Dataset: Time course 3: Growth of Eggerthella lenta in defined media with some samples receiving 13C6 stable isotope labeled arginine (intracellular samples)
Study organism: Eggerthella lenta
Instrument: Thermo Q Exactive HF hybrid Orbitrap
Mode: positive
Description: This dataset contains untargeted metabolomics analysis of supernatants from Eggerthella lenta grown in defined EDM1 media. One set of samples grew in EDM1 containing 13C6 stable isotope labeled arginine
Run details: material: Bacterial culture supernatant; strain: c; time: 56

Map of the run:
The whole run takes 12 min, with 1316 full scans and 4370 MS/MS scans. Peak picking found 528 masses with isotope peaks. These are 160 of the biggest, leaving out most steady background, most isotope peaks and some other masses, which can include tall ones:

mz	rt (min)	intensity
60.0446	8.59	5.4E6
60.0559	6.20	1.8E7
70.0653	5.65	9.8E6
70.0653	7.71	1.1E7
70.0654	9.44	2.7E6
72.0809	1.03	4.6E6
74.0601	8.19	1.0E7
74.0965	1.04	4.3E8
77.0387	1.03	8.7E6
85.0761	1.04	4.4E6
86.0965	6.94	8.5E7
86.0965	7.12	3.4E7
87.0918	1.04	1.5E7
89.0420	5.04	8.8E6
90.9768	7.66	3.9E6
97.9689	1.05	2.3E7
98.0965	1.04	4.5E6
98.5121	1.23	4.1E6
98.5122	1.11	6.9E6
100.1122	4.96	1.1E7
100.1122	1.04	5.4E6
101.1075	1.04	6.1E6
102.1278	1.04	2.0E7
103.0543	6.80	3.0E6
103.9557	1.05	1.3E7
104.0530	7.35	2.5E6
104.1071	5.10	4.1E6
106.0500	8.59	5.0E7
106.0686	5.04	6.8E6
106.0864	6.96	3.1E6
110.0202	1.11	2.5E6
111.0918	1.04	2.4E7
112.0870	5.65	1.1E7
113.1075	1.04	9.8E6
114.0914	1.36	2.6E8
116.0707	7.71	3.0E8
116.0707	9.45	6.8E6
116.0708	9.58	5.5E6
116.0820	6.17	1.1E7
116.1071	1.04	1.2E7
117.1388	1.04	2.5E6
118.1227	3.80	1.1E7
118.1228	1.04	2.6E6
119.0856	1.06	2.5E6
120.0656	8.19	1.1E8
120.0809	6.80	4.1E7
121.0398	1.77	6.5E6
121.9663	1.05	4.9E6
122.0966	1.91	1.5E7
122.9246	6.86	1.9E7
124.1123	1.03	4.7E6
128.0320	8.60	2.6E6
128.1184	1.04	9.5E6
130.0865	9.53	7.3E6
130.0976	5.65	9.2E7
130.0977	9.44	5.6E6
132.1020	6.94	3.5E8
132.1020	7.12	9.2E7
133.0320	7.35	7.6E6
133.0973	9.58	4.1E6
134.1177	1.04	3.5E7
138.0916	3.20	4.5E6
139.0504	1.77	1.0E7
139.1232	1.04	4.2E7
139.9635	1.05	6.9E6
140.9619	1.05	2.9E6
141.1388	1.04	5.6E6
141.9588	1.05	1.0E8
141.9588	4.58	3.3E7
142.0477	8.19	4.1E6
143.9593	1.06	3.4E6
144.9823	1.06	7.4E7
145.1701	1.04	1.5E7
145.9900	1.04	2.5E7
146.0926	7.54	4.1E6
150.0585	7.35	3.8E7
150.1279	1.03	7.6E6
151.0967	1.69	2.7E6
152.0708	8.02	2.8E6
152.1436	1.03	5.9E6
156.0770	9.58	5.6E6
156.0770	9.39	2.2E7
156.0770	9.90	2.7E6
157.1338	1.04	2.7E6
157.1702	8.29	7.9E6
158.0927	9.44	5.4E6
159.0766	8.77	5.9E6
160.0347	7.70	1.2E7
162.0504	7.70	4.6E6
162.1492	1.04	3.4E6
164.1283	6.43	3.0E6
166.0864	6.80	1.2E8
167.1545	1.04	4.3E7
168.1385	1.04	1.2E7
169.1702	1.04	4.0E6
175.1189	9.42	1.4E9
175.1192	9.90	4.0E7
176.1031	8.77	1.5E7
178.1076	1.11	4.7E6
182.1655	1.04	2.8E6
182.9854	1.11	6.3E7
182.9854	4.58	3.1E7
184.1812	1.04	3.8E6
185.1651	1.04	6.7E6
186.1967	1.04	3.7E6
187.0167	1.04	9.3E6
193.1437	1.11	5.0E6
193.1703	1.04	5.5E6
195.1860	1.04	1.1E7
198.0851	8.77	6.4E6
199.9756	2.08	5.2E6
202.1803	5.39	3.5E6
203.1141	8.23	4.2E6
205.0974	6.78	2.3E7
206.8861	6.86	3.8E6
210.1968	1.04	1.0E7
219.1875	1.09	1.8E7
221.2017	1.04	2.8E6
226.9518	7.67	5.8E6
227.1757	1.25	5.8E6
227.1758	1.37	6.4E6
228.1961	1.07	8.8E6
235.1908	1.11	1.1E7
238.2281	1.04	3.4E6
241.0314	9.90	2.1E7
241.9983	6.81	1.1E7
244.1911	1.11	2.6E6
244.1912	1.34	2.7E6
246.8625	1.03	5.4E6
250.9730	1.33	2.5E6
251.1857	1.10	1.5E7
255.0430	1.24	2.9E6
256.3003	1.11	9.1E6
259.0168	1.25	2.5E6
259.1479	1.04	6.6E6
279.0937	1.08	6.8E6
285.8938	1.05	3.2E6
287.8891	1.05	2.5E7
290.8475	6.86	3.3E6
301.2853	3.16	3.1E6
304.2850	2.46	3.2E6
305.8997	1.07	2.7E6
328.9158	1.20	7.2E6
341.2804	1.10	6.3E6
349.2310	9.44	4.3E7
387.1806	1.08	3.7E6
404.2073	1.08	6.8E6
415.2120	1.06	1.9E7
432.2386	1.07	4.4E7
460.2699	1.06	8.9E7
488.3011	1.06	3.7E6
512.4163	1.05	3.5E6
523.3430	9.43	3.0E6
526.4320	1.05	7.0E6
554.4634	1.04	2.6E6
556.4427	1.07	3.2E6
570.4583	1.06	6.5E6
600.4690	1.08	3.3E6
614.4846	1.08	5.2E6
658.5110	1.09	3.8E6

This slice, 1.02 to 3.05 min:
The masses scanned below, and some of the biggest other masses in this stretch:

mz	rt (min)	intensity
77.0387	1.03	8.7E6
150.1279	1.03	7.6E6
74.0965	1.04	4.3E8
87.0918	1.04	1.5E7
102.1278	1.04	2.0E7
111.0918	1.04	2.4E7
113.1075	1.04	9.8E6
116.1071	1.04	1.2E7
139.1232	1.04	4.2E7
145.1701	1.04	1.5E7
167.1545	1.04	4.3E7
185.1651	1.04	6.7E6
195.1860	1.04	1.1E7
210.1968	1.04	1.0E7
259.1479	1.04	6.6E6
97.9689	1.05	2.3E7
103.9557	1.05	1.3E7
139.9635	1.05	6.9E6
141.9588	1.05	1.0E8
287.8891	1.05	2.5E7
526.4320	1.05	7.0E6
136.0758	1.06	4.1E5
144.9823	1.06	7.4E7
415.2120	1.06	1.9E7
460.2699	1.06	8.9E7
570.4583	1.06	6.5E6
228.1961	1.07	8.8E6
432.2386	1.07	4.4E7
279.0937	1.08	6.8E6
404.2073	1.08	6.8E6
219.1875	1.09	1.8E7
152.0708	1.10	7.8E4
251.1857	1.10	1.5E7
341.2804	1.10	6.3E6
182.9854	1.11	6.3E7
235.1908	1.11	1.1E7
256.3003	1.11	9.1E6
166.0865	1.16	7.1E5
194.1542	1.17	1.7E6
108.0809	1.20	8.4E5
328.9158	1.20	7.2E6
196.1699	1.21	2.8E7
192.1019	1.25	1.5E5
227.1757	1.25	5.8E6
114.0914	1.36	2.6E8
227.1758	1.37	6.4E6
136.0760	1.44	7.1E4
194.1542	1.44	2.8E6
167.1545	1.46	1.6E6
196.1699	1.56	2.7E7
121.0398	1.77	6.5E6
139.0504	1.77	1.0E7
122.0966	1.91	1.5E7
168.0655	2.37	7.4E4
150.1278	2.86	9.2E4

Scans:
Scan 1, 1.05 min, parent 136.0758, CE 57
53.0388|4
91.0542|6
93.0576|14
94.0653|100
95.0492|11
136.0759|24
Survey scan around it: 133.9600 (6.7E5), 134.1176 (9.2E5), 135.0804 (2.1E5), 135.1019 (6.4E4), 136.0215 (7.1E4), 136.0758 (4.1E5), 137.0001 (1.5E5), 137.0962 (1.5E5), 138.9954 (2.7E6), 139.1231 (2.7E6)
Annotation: Composition C8H10NO+; not identified further. Estimated probability 1.00.
Peak assignments:
  m/z 136.0759 C8H10NO+ (precursor)
  m/z 95.0492 C6H7O+
  m/z 94.0653 C6H8N+
  m/z 93.0576 C6H7N+•
  m/z 91.0542 C7H7+
  m/z 53.0388 C4H5+

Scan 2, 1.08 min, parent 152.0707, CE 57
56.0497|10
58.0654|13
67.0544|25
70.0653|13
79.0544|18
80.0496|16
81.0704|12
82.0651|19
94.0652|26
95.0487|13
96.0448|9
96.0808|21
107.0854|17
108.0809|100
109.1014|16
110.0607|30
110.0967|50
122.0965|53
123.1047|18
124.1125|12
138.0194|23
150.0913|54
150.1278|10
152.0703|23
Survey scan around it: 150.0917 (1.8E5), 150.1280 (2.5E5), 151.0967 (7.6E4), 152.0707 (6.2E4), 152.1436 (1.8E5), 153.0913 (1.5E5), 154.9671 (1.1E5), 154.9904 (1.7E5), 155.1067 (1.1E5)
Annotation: Composition C8H10NO2+; not identified further. Estimated probability 0.98.
Possible structures for C8H9NO2 [M+H]+ (probability):
  Acetaminophen, CC(=O)Nc1ccc(O)cc1 6%
  4-(Methylamino)benzoic acid, CNc1ccc(C(=O)O)cc1 4%
  not listed 90%
Peak assignments:
  m/z 152.0703 C8H10NO2+ (precursor)
  m/z 110.0607 C6H8NO+
  m/z 108.0809 C7H10N+
  m/z 96.0808 C6H10N+
  m/z 96.0448 C5H6NO+
  m/z 95.0487 C6H7O+
  m/z 94.0652 C6H8N+
  m/z 82.0651 C5H8N+
  m/z 81.0704 C6H9+
  m/z 80.0496 C5H6N+
  m/z 79.0544 C6H7+
  m/z 70.0653 C4H8N+
  m/z 67.0544 C5H7+
  m/z 56.0497 C3H6N+

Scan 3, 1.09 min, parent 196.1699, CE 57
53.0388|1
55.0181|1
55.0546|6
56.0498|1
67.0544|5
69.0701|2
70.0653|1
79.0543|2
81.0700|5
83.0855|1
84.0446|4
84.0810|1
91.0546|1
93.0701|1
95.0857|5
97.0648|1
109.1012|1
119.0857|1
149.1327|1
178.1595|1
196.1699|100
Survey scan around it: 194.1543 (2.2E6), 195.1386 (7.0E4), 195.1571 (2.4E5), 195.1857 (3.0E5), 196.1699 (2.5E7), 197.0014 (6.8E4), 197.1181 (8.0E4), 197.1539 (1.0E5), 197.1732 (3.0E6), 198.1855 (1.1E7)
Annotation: Likely formula C12H21NO ([M+H]+, ion C12H22NO+). Estimated probability 0.75.
Possible structures for C12H21NO [M+H]+ (probability):
  5-[(E)-oct-1-enyl]pyrrolidin-2-one, CCCCCCC=CC1CCC(=O)N1 16%
  not listed 84%
Peak assignments:
  m/z 196.1699 C12H22NO+ (precursor)
  m/z 178.1595 C12H20N+
  m/z 149.1327 C11H17+
  m/z 119.0857 C9H11+
  m/z 109.1012 C8H13+
  m/z 97.0648 C6H9O+
  m/z 95.0857 C7H11+
  m/z 93.0701 C7H9+
  m/z 91.0546 C7H7+
  m/z 84.0810 C5H10N+
  m/z 84.0446 C4H6NO+
  m/z 83.0855 C6H11+
  m/z 81.0700 C6H9+
  m/z 79.0543 C6H7+
  m/z 70.0653 C4H8N+
  m/z 69.0701 C5H9+
  m/z 67.0544 C5H7+
  m/z 56.0498 C3H6N+
  m/z 55.0546 C4H7+
  m/z 55.0181 C3H3O+
  m/z 53.0388 C4H5+

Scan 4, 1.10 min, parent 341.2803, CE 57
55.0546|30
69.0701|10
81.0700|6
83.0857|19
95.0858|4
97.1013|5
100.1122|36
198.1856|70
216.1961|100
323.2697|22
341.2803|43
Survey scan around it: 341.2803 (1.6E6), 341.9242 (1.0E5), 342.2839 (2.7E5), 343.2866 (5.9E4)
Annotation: Neutral formula C19H36N2O3 ([M+H]+); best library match CUDA (internal standard), SMILES O=C(O)CCCCCCCCCCCNC(=O)NC1CCCCC1. Chain isomers are possible.
Peak assignments:
  m/z 341.2803 C19H37N2O3+ (precursor)
  m/z 323.2697 C19H35N2O2+
  m/z 216.1961 C12H26NO2+
  m/z 198.1856 C12H24NO+
  m/z 100.1122 C6H14N+
  m/z 97.1013 C7H13+
  m/z 95.0858 C7H11+
  m/z 83.0857 C6H11+
  m/z 81.0700 C6H9+
  m/z 69.0701 C5H9+
  m/z 55.0546 C4H7+

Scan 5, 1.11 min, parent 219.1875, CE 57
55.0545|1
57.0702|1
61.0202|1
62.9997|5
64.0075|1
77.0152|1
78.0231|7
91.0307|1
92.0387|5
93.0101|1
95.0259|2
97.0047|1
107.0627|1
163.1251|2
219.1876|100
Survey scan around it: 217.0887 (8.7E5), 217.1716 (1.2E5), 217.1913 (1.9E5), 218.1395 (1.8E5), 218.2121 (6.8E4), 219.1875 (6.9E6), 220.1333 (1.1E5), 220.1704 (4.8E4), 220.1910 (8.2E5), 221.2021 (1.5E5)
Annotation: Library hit: Tributylphosphine oxide; C12H27OP; [M+H]+; CCCCP(=O)(CCCC)CCCC.
Peak assignments:
  m/z 219.1876 C12H28OP+ (precursor)
  m/z 163.1251 C8H20OP+
  m/z 107.0627 C4H12OP+
  m/z 91.0307 C3H8OP+
  m/z 77.0152 C2H6OP+
  m/z 62.9997 CH4OP+

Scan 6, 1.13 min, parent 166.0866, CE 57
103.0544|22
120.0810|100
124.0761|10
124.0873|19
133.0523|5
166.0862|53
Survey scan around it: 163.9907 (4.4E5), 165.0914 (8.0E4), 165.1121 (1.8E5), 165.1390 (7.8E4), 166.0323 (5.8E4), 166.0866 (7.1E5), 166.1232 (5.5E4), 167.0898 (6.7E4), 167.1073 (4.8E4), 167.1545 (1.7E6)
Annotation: Level 3: C9H11NO2 | [M+H]+ | Phenylalanine or isomer | NC(Cc1ccccc1)C(=O)O.
Peak assignments:
  m/z 166.0862 C9H12NO2+ (precursor)
  m/z 120.0810 C8H10N+
  m/z 103.0544 C8H7+

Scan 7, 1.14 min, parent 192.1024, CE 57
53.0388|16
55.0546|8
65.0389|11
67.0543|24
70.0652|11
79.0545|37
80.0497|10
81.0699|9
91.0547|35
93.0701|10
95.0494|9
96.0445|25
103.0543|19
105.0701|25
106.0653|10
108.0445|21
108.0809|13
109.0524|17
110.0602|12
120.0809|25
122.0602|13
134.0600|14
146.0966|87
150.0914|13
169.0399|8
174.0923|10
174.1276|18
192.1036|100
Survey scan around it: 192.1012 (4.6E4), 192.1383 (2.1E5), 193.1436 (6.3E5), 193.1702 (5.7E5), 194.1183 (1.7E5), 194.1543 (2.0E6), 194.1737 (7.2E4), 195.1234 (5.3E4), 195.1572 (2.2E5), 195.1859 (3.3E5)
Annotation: Composition C11H14NO2+; not identified further. Estimated probability 0.99.
Peak assignments:
  m/z 192.1036 C11H14NO2+ (precursor)
  m/z 174.0923 C11H12NO+
  m/z 150.0914 C9H12NO+
  m/z 146.0966 C10H12N+
  m/z 134.0600 C8H8NO+
  m/z 122.0602 C7H8NO+
  m/z 120.0809 C8H10N+
  m/z 110.0602 C6H8NO+
  m/z 109.0524 C6H7NO+•
  m/z 108.0809 C7H10N+
  m/z 108.0445 C6H6NO+
  m/z 106.0653 C7H8N+
  m/z 105.0701 C8H9+
  m/z 103.0543 C8H7+
  m/z 96.0445 C5H6NO+
  m/z 95.0494 C6H7O+
  m/z 93.0701 C7H9+
  m/z 91.0547 C7H7+
  m/z 81.0699 C6H9+
  m/z 80.0497 C5H6N+
  m/z 79.0545 C6H7+
  m/z 70.0652 C4H8N+
  m/z 67.0543 C5H7+
  m/z 65.0389 C5H5+
  m/z 55.0546 C4H7+
  m/z 53.0388 C4H5+

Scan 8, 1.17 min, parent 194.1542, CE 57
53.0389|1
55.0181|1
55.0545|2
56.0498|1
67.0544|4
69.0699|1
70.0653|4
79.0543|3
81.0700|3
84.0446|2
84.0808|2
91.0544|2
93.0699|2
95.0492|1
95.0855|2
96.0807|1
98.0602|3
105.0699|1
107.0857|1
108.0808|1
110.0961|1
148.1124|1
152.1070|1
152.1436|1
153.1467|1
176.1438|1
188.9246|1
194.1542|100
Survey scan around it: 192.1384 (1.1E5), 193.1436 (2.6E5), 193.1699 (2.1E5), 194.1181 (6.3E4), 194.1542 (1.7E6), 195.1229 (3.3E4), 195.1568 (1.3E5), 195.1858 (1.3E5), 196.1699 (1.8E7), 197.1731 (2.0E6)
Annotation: Likely formula C12H19NO ([M+H]+, ion C12H20NO+). Estimated probability 0.86.
Possible structures for C12H19NO [M+H]+ (probability):
  1-azatricyclo[7.3.1.05,13]tridecan-2-one, O=C1CCC2CCCC3CCCN1C32 15%
  4-methyl-9-azatricyclo[7.3.0.03,5]dodecan-8-one, CC1C2CCC(=O)N3CCCC3CC12 6%
  C=CCC1CCCC(=O)N2CCCC12 5%
  not listed 74%
Peak assignments:
  m/z 194.1542 C12H20NO+ (precursor)
  m/z 176.1438 C12H18N+
  m/z 152.1436 C10H18N+
  m/z 152.1070 C9H14NO+
  m/z 148.1124 C10H14N+
  m/z 110.0961 C7H12N+
  m/z 108.0808 C7H10N+
  m/z 107.0857 C8H11+
  m/z 105.0699 C8H9+
  m/z 98.0602 C5H8NO+
  m/z 96.0807 C6H10N+
  m/z 95.0855 C7H11+
  m/z 95.0492 C6H7O+
  m/z 93.0699 C7H9+
  m/z 91.0544 C7H7+
  m/z 84.0808 C5H10N+
  m/z 84.0446 C4H6NO+
  m/z 81.0700 C6H9+
  m/z 79.0543 C6H7+
  m/z 70.0653 C4H8N+
  m/z 69.0699 C5H9+
  m/z 67.0544 C5H7+
  m/z 56.0498 C3H6N+
  m/z 55.0545 C4H7+
  m/z 55.0181 C3H3O+
  m/z 53.0389 C4H5+

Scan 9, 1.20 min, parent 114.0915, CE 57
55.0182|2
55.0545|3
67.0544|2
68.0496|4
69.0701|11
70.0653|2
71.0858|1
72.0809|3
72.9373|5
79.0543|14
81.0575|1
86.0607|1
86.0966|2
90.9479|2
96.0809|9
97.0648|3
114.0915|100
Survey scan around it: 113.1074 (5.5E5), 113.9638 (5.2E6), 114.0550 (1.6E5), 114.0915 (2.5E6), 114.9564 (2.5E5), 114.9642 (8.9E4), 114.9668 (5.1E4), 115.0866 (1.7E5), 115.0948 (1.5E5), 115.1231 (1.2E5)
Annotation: Composition C6H12NO+; not identified further. Estimated probability 1.00.
Peak assignments:
  m/z 114.0915 C6H12NO+ (precursor)
  m/z 97.0648 C6H9O+
  m/z 96.0809 C6H10N+
  m/z 86.0966 C5H12N+
  m/z 86.0607 C4H8NO+
  m/z 79.0543 C6H7+
  m/z 72.0809 C4H10N+
  m/z 71.0858 C5H11+
  m/z 70.0653 C4H8N+
  m/z 69.0701 C5H9+
  m/z 68.0496 C4H6N+
  m/z 67.0544 C5H7+
  m/z 55.0545 C4H7+
  m/z 55.0182 C3H3O+

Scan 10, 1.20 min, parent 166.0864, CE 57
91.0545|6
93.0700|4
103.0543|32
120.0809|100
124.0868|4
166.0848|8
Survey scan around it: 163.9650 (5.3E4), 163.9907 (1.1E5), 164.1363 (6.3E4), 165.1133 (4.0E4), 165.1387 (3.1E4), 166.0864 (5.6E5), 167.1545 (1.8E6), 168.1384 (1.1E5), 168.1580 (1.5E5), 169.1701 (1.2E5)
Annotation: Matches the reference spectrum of Phenylalanine. Formula C9H11NO2, ion [M+H]+, structure NC(Cc1ccccc1)C(=O)O.
Peak assignments:
  m/z 166.0848 C9H12NO2+ (precursor)
  m/z 120.0809 C8H10N+ phenylalanine immonium
  m/z 103.0543 C8H7+
  m/z 93.0700 C7H9+
  m/z 91.0545 C7H7+ benzyl/tropylium

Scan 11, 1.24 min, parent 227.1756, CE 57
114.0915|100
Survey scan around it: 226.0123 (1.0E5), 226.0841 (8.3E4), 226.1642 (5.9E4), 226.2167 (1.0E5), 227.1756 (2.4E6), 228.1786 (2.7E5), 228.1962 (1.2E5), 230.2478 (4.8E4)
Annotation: Composition C12H23N2O2+; not identified further. Estimated probability 0.99.
Peak assignments:
  m/z 114.0915 C6H12NO+

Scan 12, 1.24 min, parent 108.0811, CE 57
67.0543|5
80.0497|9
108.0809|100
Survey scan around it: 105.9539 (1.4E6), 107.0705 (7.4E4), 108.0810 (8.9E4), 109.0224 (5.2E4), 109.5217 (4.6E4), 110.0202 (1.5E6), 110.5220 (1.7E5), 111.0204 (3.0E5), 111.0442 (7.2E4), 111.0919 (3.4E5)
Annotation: Composition C7H10N+; not identified further. Estimated probability 1.00.
Peak assignments:
  m/z 108.0809 C7H10N+ (precursor)
  m/z 80.0497 C5H6N+
  m/z 67.0543 C5H7+

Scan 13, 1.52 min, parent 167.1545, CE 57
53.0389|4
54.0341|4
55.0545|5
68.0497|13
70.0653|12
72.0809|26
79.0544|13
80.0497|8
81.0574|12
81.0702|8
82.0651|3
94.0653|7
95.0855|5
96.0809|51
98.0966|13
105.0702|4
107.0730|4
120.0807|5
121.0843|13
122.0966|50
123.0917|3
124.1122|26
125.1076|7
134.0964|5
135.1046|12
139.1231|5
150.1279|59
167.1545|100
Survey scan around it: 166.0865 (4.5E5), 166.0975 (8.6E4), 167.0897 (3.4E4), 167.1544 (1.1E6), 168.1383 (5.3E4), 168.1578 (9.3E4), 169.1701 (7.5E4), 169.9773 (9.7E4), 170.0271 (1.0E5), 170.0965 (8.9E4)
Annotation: Composition C10H19N2+; not identified further. Estimated probability 0.99. Likely class: Organonitrogen compounds.
Peak assignments:
  m/z 167.1545 C10H19N2+ (precursor)
  m/z 150.1279 C10H16N+
  m/z 139.1231 C8H15N2+
  m/z 135.1046 C9H13N+•
  m/z 125.1076 C7H13N2+
  m/z 124.1122 C8H14N+
  m/z 122.0966 C8H12N+
  m/z 98.0966 C6H12N+
  m/z 96.0809 C6H10N+
  m/z 95.0855 C7H11+
  m/z 94.0653 C6H8N+
  m/z 82.0651 C5H8N+
  m/z 81.0702 C6H9+
  m/z 80.0497 C5H6N+
  m/z 79.0544 C6H7+
  m/z 72.0809 C4H10N+
  m/z 70.0653 C4H8N+
  m/z 68.0497 C4H6N+
  m/z 55.0545 C4H7+
  m/z 54.0341 C3H4N+
  m/z 53.0389 C4H5+

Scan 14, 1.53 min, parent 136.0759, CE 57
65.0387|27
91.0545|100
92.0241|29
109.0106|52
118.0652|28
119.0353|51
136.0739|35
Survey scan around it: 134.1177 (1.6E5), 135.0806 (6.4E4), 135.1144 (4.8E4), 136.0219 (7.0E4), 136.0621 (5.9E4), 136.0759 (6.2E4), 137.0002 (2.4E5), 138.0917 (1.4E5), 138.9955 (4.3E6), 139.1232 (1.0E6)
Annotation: Composition C8H10NO+; not identified further. Estimated probability 1.00.
Peak assignments:
  m/z 118.0652 C8H8N+
  m/z 91.0545 C7H7+
  m/z 65.0387 C5H5+

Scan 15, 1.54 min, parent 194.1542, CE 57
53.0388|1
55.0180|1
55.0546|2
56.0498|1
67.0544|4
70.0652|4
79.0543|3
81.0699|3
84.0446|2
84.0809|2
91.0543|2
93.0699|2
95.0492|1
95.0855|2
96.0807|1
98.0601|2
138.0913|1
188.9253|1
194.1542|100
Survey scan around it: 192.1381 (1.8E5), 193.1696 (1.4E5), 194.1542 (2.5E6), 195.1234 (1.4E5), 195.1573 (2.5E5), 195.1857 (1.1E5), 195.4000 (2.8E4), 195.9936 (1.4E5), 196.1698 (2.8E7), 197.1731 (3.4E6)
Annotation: Likely formula C12H19NO ([M+H]+, ion C12H20NO+). Estimated probability 0.86.
Possible structures for C12H19NO [M+H]+ (probability):
  1-azatricyclo[7.3.1.05,13]tridecan-2-one, O=C1CCC2CCCC3CCCN1C32 15%
  4-methyl-9-azatricyclo[7.3.0.03,5]dodecan-8-one, CC1C2CCC(=O)N3CCCC3CC12 6%
  C=CCC1CCCC(=O)N2CCCC12 5%
  not listed 74%
Peak assignments:
  m/z 194.1542 C12H20NO+ (precursor)
  m/z 138.0913 C8H12NO+
  m/z 98.0601 C5H8NO+
  m/z 96.0807 C6H10N+
  m/z 95.0855 C7H11+
  m/z 95.0492 C6H7O+
  m/z 93.0699 C7H9+
  m/z 91.0543 C7H7+
  m/z 84.0809 C5H10N+
  m/z 84.0446 C4H6NO+
  m/z 81.0699 C6H9+
  m/z 79.0543 C6H7+
  m/z 70.0652 C4H8N+
  m/z 67.0544 C5H7+
  m/z 56.0498 C3H6N+
  m/z 55.0546 C4H7+
  m/z 55.0180 C3H3O+
  m/z 53.0388 C4H5+

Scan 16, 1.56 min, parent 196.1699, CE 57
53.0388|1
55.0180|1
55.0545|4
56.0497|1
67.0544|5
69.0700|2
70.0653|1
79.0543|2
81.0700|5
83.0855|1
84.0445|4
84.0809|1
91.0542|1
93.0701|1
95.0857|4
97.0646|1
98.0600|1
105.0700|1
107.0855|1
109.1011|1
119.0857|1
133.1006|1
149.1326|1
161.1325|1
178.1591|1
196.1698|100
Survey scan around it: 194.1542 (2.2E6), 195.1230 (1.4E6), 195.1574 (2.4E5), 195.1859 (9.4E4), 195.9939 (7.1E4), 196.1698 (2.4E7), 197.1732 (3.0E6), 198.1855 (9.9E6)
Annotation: Likely formula C12H21NO ([M+H]+, ion C12H22NO+). Estimated probability 0.74.
Possible structures for C12H21NO [M+H]+ (probability):
  5-[(E)-oct-1-enyl]pyrrolidin-2-one, CCCCCCC=CC1CCC(=O)N1 16%
  not listed 84%
Peak assignments:
  m/z 196.1698 C12H22NO+ (precursor)
  m/z 178.1591 C12H20N+
  m/z 161.1325 C12H17+
  m/z 149.1326 C11H17+
  m/z 133.1006 C10H13+
  m/z 119.0857 C9H11+
  m/z 109.1011 C8H13+
  m/z 107.0855 C8H11+
  m/z 105.0700 C8H9+
  m/z 98.0600 C5H8NO+
  m/z 97.0646 C6H9O+
  m/z 95.0857 C7H11+
  m/z 93.0701 C7H9+
  m/z 91.0542 C7H7+
  m/z 84.0809 C5H10N+
  m/z 84.0445 C4H6NO+
  m/z 83.0855 C6H11+
  m/z 81.0700 C6H9+
  m/z 79.0543 C6H7+
  m/z 70.0653 C4H8N+
  m/z 69.0700 C5H9+
  m/z 67.0544 C5H7+
  m/z 56.0497 C3H6N+
  m/z 55.0545 C4H7+
  m/z 55.0180 C3H3O+
  m/z 53.0388 C4H5+

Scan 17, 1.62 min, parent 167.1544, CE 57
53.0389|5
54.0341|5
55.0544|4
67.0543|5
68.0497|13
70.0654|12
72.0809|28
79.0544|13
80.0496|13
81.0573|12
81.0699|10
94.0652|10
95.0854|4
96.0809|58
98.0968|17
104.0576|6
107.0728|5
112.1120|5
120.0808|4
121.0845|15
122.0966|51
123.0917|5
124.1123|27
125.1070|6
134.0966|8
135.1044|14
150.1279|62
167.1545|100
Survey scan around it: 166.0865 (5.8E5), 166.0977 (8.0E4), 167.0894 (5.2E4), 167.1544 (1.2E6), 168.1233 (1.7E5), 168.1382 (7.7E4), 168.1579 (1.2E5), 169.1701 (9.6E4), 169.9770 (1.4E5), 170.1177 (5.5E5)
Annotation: Composition C10H19N2+; not identified further. Estimated probability 0.99. Likely class: Organonitrogen compounds.
Peak assignments:
  m/z 167.1545 C10H19N2+ (precursor)
  m/z 150.1279 C10H16N+
  m/z 135.1044 C9H13N+•
  m/z 125.1070 C7H13N2+
  m/z 124.1123 C8H14N+
  m/z 123.0917 C7H11N2+
  m/z 122.0966 C8H12N+
  m/z 112.1120 C7H14N+
  m/z 98.0968 C6H12N+
  m/z 96.0809 C6H10N+
  m/z 95.0854 C7H11+
  m/z 94.0652 C6H8N+
  m/z 81.0699 C6H9+
  m/z 80.0496 C5H6N+
  m/z 79.0544 C6H7+
  m/z 72.0809 C4H10N+
  m/z 70.0654 C4H8N+
  m/z 68.0497 C4H6N+
  m/z 67.0543 C5H7+
  m/z 55.0544 C4H7+
  m/z 54.0341 C3H4N+
  m/z 53.0389 C4H5+

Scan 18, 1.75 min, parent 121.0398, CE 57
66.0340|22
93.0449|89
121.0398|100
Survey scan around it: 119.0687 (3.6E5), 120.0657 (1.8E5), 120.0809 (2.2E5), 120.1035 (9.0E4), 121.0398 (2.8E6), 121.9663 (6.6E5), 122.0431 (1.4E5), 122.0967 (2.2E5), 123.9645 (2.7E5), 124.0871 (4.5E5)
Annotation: Composition C6H5N2O+; not identified further. Estimated probability 1.00.
Peak assignments:
  m/z 121.0398 C6H5N2O+ (precursor)
  m/z 93.0449 C5H5N2+
  m/z 66.0340 C4H4N+

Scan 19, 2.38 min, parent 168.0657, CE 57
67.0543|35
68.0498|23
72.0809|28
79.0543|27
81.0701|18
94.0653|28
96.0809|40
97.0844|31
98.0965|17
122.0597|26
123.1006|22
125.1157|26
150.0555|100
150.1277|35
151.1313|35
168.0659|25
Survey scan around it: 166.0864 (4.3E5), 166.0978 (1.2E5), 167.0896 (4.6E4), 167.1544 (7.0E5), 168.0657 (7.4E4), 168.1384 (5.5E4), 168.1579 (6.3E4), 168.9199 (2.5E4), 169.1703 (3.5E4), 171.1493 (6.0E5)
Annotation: Likely formula C8H9NO3 ([M+H]+, ion C8H10NO3+). Estimated probability 0.90. The spectrum may be mixed.
Possible structures for C8H9NO3 [M+H]+ (probability):
  Pyridoxal, Cc1ncc(CO)c(C=O)c1O 26%
  not listed 74%
Peak assignments:
  m/z 168.0659 C8H10NO3+ (precursor)
  m/z 150.0555 C8H8NO2+
  m/z 122.0597 C7H8NO+
  m/z 96.0809 C6H10N+
  m/z 94.0653 C6H8N+
  m/z 81.0701 C6H9+
  m/z 79.0543 C6H7+
  m/z 68.0498 C4H6N+
  m/z 67.0543 C5H7+

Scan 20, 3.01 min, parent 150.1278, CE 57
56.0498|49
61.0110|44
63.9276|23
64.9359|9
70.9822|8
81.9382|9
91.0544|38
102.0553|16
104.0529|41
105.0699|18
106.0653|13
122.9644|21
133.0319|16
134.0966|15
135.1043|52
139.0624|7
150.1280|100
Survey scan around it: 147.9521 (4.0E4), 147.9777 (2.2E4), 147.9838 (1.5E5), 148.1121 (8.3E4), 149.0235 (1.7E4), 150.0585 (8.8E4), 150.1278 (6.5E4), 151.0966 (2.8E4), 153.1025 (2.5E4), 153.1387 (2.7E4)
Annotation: Composition C10H16N+; not identified further. The spectrum may be mixed.

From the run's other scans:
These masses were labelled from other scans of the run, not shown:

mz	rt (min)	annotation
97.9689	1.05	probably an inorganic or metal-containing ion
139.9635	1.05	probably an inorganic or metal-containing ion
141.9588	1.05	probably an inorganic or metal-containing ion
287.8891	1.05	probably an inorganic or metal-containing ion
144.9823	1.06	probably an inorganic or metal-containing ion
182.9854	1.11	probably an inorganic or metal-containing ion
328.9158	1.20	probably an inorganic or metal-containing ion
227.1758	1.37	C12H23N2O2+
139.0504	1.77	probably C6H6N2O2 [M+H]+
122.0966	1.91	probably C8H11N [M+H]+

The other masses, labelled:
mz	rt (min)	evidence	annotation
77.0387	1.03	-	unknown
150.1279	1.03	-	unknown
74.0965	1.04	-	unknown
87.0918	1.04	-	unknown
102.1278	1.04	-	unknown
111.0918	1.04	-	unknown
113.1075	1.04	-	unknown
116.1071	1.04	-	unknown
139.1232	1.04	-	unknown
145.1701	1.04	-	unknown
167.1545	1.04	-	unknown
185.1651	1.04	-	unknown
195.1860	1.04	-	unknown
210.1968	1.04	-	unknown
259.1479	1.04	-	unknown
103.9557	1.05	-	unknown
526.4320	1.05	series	likely an ethoxylated polymer, one of a series 44.026 Da apart in neutral mass
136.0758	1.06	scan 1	C8H10NO+
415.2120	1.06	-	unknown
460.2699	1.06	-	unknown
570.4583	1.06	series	likely an ethoxylated polymer, one of a series 44.026 Da apart in neutral mass
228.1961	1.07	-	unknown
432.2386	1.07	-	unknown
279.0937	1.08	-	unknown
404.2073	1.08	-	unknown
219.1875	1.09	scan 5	putatively Tributylphosphine oxide, C12H27OP [M+H]+, usually a lab contaminant
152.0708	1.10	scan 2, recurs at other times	C8H10NO2+ (perhaps background, or a peak's tail)
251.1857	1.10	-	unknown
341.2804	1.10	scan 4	putatively CUDA (internal standard) or an isomer, C19H36N2O3 [M+H]+, often an added standard
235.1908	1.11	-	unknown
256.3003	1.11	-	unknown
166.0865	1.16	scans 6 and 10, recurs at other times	putatively Phenylalanine, C9H11NO2 [M+H]+ (perhaps background, or a peak's tail)
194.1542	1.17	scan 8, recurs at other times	probably C12H19NO [M+H]+ (perhaps background, or a peak's tail)
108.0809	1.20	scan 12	C7H10N+
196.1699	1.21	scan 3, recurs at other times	probably C12H21NO [M+H]+ (perhaps background, or a peak's tail)
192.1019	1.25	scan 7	C11H14NO2+
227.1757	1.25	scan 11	C12H23N2O2+
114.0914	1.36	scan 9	C6H12NO+
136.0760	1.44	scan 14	C8H10NO+
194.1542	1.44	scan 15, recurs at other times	probably C12H19NO [M+H]+ (perhaps background, or a peak's tail)
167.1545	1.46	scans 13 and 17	C10H19N2+
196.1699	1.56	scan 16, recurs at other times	probably C12H21NO [M+H]+ (perhaps background, or a peak's tail)
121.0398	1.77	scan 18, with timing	probably [M+H-H2O]+ of the molecule that gives 139.0504 (C6H6N2O2)
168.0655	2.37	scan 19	probably C8H9NO3 [M+H]+ (the spectrum may be mixed)
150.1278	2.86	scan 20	probably C10H16N+ (the spectrum may be mixed)

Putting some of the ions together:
- At 1.77 min, 2 masses probably come from one molecule, C6H6N2O2: 139.0504 [M+H]+ and 121.0398 [M+H-H2O]+.